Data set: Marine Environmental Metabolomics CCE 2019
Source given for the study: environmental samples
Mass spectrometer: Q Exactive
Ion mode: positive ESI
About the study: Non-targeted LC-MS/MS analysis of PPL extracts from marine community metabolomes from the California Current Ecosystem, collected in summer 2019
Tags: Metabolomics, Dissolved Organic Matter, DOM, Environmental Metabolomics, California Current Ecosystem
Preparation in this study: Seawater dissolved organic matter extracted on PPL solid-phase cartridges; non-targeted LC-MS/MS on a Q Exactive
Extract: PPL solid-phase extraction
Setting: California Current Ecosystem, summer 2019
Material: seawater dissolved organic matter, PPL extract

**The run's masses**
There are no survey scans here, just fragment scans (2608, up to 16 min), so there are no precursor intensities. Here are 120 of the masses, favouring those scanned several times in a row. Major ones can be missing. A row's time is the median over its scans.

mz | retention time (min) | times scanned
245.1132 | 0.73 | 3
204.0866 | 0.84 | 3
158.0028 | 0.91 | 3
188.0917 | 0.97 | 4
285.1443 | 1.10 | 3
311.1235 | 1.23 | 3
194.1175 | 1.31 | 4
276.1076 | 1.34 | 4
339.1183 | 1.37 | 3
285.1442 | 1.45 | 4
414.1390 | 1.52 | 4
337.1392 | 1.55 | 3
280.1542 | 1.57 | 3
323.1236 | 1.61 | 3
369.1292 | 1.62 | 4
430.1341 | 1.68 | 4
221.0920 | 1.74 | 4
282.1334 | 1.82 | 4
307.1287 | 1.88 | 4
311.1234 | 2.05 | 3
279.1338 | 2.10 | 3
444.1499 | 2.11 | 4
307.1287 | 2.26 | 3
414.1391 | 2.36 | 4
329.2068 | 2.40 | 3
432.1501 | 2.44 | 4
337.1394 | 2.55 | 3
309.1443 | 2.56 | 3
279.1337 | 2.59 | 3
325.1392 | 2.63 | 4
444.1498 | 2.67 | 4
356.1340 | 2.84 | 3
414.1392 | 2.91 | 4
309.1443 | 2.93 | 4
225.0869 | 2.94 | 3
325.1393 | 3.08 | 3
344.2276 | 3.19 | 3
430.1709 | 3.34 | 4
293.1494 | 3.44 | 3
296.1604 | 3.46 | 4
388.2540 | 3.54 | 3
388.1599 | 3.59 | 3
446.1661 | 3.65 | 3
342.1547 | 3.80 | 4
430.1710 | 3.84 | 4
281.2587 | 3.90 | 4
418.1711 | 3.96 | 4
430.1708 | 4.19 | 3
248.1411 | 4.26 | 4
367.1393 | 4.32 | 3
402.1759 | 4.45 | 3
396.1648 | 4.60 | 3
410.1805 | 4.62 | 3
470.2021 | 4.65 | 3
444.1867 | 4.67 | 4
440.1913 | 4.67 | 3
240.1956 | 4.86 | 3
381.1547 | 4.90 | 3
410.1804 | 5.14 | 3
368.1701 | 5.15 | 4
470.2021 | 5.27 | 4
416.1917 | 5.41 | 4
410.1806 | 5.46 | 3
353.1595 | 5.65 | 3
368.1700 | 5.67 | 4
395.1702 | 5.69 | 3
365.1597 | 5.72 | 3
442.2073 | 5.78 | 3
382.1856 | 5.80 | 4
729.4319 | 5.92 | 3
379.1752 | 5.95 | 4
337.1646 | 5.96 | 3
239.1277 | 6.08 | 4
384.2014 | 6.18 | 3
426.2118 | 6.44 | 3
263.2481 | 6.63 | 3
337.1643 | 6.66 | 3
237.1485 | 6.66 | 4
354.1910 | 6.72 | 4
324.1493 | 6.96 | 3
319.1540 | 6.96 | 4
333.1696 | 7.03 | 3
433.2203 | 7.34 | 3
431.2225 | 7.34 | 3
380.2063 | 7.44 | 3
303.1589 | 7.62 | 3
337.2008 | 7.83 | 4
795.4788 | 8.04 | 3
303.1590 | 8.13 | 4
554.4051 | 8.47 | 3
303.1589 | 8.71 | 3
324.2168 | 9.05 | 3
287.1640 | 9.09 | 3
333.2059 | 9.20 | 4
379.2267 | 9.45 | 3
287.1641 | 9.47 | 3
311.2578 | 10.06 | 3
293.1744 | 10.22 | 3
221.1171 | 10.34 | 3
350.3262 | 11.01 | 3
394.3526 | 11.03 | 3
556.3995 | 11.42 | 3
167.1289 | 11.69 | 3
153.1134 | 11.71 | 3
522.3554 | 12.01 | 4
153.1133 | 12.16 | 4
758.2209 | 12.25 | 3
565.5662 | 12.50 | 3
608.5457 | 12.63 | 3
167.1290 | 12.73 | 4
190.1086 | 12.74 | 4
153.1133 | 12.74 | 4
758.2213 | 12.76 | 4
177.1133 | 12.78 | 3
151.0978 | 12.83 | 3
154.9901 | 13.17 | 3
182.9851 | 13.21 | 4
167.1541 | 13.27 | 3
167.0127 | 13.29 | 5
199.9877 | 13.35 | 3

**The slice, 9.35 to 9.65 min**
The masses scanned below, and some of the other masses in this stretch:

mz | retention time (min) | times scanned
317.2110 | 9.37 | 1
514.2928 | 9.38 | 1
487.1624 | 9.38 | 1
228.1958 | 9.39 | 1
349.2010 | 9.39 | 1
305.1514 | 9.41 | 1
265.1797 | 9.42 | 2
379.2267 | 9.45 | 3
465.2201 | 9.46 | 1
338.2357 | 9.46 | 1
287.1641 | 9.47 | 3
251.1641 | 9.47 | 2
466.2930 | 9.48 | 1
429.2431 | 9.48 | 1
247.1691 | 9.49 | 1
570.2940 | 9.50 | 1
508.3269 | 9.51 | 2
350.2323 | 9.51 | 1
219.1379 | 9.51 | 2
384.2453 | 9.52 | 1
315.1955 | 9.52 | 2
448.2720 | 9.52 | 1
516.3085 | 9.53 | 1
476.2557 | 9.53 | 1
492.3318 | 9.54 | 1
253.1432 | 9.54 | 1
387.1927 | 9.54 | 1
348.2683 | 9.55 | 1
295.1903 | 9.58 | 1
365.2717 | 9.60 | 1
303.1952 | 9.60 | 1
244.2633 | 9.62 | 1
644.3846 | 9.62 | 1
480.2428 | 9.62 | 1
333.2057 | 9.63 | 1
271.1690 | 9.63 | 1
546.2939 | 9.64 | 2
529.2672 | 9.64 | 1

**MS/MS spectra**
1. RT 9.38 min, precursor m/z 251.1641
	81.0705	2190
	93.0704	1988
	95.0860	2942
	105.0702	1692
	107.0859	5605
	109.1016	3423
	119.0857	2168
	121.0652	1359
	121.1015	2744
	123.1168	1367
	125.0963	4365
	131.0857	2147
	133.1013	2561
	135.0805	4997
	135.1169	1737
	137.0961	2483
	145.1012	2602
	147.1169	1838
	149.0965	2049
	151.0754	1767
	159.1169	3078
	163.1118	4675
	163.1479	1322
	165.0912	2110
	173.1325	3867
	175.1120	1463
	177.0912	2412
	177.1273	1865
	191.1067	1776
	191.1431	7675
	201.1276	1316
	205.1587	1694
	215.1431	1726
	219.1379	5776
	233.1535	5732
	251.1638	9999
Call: The ion is C15H23O3+. Confidence 1.00.

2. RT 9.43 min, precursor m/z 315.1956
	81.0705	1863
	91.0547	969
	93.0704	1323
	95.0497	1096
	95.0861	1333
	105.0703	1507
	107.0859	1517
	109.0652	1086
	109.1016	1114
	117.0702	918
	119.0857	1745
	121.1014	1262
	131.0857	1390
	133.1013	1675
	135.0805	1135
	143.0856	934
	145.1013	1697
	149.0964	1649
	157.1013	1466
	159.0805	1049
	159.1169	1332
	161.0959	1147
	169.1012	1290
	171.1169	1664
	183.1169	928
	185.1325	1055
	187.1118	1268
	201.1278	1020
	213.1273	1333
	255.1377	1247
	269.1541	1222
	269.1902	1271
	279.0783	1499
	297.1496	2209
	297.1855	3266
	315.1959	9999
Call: The ion is C20H27O3+. Confidence 1.00.

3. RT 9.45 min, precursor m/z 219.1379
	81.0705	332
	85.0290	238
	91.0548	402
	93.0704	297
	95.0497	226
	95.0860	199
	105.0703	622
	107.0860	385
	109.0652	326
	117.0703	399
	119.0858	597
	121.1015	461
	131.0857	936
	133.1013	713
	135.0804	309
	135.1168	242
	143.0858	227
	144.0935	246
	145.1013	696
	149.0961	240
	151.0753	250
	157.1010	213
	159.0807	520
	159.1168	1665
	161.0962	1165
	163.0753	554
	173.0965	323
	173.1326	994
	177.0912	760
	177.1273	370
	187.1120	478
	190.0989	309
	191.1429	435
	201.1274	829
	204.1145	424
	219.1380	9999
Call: The ion is C14H19O2+. Confidence 1.00.

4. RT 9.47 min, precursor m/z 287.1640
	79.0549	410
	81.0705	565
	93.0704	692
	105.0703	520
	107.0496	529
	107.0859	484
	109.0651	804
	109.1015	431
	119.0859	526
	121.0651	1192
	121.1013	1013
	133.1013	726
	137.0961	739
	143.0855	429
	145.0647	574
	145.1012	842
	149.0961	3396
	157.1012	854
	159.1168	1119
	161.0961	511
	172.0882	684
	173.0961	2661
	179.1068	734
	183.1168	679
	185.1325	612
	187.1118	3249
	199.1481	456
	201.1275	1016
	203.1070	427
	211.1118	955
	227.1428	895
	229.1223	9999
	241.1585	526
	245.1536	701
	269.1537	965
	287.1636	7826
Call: The ion is C18H23O3+. Confidence 1.00.

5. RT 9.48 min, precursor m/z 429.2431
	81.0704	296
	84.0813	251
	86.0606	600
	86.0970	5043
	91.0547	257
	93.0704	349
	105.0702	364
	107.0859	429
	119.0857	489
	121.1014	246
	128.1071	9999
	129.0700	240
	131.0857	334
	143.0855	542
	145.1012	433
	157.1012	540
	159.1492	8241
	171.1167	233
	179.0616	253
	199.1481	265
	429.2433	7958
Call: Small ions: 159.1492 C8H19N2O+, 143.0855 C11H11+, 128.1071 C7H14NO+, 86.0970 C5H12N+, 86.0606 C4H8NO+. Possible markers: 86.0970 (leucine or isoleucine immonium). Tentative formulas, best first: C17H37N2O10+, score 0.10. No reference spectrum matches.

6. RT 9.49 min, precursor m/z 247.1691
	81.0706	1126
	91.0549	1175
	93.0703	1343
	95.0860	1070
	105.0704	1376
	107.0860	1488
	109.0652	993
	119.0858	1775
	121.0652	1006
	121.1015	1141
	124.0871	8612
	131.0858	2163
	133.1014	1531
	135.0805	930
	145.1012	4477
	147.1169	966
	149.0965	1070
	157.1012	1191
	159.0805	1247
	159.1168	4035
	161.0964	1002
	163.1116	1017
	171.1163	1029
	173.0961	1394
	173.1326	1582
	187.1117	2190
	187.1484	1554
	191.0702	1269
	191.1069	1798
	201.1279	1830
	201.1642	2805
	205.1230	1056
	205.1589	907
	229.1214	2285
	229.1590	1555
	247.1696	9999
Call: Precursor loses H2O to 229.1590, CH2O2 to 201.1642, C2H6O to 201.1279, C4H8 to 191.1069. The ion is C16H23O2+. Confidence 1.00.

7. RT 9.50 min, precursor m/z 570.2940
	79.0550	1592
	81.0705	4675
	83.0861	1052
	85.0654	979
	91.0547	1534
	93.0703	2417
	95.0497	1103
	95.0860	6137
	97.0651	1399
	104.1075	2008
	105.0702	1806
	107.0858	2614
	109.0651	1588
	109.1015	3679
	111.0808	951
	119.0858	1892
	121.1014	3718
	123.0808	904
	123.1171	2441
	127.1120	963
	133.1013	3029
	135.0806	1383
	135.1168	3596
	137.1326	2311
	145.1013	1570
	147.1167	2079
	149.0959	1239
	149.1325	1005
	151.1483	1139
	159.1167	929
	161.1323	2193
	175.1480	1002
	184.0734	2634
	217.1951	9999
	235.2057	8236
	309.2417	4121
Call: The ion is C25H48NO11S+. Confidence 0.92.

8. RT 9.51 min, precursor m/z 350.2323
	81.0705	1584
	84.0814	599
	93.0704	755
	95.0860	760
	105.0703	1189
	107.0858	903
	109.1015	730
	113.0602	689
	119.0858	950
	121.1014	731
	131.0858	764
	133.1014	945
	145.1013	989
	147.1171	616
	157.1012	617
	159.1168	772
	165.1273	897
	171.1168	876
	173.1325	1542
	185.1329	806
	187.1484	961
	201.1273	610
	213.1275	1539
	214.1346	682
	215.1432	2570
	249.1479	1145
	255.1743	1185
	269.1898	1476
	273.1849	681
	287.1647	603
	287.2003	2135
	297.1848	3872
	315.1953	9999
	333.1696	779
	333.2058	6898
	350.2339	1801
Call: Precursor loses NH3 to 333.2058, H2O + NH3 to 315.1953. C20H32NO4+; most likely C20H28O4 as [M+NH4]+. No structure assigned.

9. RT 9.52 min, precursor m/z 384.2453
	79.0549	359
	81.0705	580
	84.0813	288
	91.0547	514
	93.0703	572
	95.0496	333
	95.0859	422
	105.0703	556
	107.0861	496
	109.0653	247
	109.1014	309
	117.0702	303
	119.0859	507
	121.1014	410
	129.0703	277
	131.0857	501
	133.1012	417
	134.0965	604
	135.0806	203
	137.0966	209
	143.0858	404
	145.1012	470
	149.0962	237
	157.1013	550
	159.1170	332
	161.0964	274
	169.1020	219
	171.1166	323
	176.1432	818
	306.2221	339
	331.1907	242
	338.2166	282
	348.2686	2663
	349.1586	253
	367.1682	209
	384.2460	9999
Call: Small ions: 157.1013 C12H13+, 134.0965 C9H12N+, 105.0703 C8H9+, 93.0703 C7H9+, 81.0705 C6H9+. No confident formula. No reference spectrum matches.

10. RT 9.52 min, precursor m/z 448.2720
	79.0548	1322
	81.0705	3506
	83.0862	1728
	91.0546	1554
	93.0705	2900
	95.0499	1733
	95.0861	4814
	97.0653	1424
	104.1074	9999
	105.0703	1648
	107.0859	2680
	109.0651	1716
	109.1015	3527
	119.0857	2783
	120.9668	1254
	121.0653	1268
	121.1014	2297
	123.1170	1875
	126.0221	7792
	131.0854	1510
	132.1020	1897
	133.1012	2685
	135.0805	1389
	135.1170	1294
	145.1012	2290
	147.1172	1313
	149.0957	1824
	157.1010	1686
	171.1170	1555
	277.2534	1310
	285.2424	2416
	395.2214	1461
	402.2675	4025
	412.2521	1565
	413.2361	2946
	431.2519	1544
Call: Precursor loses H2O + NH3 to 413.2361, 2 H2O to 412.2521, CH2O2 to 402.2675. Small ions: 109.1015 C8H13+, 104.1074 C5H14NO+, 95.0861 C7H11+, 93.0705 C7H9+, 81.0705 C6H9+. Possible markers: 104.1074 (choline). Tentative formulas, best first: C22H42NO6S+, score 0.74. If right, neutral C22H41NO6S, [M+H]+. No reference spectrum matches.

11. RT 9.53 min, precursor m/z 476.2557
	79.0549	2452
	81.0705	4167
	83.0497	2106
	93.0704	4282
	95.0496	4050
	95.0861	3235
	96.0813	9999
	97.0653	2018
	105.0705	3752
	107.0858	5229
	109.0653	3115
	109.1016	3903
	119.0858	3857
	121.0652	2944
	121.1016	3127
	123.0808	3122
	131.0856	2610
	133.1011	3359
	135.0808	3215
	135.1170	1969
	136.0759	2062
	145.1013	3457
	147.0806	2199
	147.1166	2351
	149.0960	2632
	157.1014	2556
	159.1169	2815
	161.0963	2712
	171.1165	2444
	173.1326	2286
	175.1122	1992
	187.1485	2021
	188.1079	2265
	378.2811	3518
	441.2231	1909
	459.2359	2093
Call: Precursor loses H3PO4 to 378.2811. Small ions: 107.0858 C8H11+, 96.0813 C6H10N+, 95.0496 C6H7O+, 93.0704 C7H9+, 81.0705 C6H9+. Tentative formulas, best first: C26H39NO5P+, score 0.34. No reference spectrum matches.

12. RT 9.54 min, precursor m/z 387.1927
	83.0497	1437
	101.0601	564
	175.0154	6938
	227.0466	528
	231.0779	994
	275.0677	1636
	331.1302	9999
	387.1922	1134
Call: Precursor loses C4H8 to 331.1302. Best ion formula, uncertain: C21H27N2O5+. Confidence 0.75.

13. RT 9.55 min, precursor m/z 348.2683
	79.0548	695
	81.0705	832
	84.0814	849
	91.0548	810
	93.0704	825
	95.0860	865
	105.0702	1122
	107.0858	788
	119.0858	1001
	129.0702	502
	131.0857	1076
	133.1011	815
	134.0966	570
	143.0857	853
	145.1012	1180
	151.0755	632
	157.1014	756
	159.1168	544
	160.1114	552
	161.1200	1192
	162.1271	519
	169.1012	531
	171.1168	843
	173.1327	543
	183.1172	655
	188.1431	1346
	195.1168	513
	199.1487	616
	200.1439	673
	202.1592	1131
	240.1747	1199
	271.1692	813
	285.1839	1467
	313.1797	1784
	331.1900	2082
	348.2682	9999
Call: Small ions: 143.0857 C11H11+, 131.0857 C10H11+, 119.0858 C9H11+, 105.0702 C8H9+, 95.0860 C7H11+. No confident formula. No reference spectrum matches.

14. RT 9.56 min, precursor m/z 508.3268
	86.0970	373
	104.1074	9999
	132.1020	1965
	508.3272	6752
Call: Likely CCC=CCC=CCC=CCC=CCC=CCC(=O)OCC(O)COC(OCC[N+](C)(C)C)C(=O)[O-] or a close isomer (C28H45NO7, [M+H]+). Confidence 0.71.

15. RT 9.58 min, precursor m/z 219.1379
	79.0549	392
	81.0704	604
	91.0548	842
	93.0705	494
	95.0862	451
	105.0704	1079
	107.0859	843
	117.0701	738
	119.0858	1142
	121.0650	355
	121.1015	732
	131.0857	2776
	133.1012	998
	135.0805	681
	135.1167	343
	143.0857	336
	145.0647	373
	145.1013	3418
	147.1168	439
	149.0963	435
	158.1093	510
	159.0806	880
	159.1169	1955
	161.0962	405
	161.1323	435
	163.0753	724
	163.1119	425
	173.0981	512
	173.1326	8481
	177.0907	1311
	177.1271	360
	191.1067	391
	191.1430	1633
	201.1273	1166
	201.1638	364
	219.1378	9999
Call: Level 3: related to the [M+H-H2O]+ ion of parthenolide, C=C1C(=O)OC2C1CCC(C)=CCCC1(C)OC21, with -C (-12.0000 Da). Ion formula C14H19O2+. The formula is firmer than the structure.

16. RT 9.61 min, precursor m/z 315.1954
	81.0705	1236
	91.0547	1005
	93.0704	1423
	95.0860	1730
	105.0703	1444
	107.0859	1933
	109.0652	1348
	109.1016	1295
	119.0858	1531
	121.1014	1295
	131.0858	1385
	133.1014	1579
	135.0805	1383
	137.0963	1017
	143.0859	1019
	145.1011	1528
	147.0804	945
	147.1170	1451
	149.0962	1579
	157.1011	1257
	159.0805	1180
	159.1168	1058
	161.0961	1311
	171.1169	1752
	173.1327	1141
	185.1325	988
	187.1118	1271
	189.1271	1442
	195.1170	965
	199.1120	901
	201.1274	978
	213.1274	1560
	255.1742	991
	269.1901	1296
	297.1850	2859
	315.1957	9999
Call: Appears at about the same time as scan 8, and the two masses fit one molecule, C20H28O4, as [M+NH4]+ there and [M+H-H2O]+ here. So this ion is probably C20H27O3+.

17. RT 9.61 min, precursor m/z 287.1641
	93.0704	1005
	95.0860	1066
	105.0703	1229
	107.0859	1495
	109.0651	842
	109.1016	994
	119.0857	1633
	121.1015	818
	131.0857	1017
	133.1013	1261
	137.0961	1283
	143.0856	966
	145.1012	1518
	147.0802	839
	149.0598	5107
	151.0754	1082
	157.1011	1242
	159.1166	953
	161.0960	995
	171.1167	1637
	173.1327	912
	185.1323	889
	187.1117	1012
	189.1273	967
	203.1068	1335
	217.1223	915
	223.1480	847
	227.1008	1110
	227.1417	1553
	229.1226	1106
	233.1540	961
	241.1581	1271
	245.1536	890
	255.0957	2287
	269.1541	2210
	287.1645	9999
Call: The ion is C18H23O3+. Confidence 1.00.

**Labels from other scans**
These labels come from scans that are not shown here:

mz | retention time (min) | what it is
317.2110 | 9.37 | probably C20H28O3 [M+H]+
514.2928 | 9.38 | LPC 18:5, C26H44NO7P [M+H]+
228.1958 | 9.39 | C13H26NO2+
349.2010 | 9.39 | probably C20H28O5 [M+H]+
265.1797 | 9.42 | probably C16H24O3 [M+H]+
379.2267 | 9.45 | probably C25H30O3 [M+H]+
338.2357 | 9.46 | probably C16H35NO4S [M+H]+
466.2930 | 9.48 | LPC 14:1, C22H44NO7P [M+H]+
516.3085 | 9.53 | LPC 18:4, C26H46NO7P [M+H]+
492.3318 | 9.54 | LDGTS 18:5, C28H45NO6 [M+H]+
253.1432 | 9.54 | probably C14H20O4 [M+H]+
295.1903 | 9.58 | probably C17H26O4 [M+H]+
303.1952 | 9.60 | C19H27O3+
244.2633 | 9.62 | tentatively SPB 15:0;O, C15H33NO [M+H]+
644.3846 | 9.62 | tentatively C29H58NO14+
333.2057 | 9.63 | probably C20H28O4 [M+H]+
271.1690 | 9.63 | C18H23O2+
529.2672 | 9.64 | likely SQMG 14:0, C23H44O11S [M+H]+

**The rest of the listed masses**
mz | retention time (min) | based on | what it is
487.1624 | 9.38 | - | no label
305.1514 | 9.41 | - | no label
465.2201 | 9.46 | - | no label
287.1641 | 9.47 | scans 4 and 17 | C18H23O3+
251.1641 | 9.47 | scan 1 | C15H23O3+
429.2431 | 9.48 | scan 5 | no label
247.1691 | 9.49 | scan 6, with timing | probably [M+H-H2O]+ of the molecule that gives 265.1797 (C16H24O3)
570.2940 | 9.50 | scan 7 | C25H48NO11S+
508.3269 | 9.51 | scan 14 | likely CCC=CCC=CCC=CCC=CCC=CCC(=O)OCC(O)COC(OCC[N+](C)(C)C)C(=O)[O-] or an isomer, C28H45NO7 [M+H]+
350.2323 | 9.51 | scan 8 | probably C20H28O4 [M+NH4]+
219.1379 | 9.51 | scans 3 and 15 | C14H19O2+
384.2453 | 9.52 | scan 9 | no label
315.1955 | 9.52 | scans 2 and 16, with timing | probably [M+H-H2O]+ of the molecule that gives 350.2323 (C20H28O4)
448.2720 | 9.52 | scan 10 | no label
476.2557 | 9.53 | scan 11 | no label
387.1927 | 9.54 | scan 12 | tentatively C21H27N2O5+
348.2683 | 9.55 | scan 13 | no label
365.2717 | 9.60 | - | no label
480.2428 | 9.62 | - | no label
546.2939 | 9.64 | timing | probably [M+NH4]+ of the molecule that gives 529.2672 (likely SQMG 14:0)

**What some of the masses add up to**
- At 9.42 min, 2 masses probably come from one molecule, C16H24O3: 265.1797 [M+H]+ and 247.1691 [M+H-H2O]+.
- At 9.51 min, 2 masses probably come from one molecule, C20H28O4: 350.2323 [M+NH4]+ and 315.1955 [M+H-H2O]+.
- At 9.64 min, 2 masses probably come from one molecule, likely SQMG 14:0 (C23H44O11S): 529.2672 [M+H]+ and 546.2939 [M+NH4]+.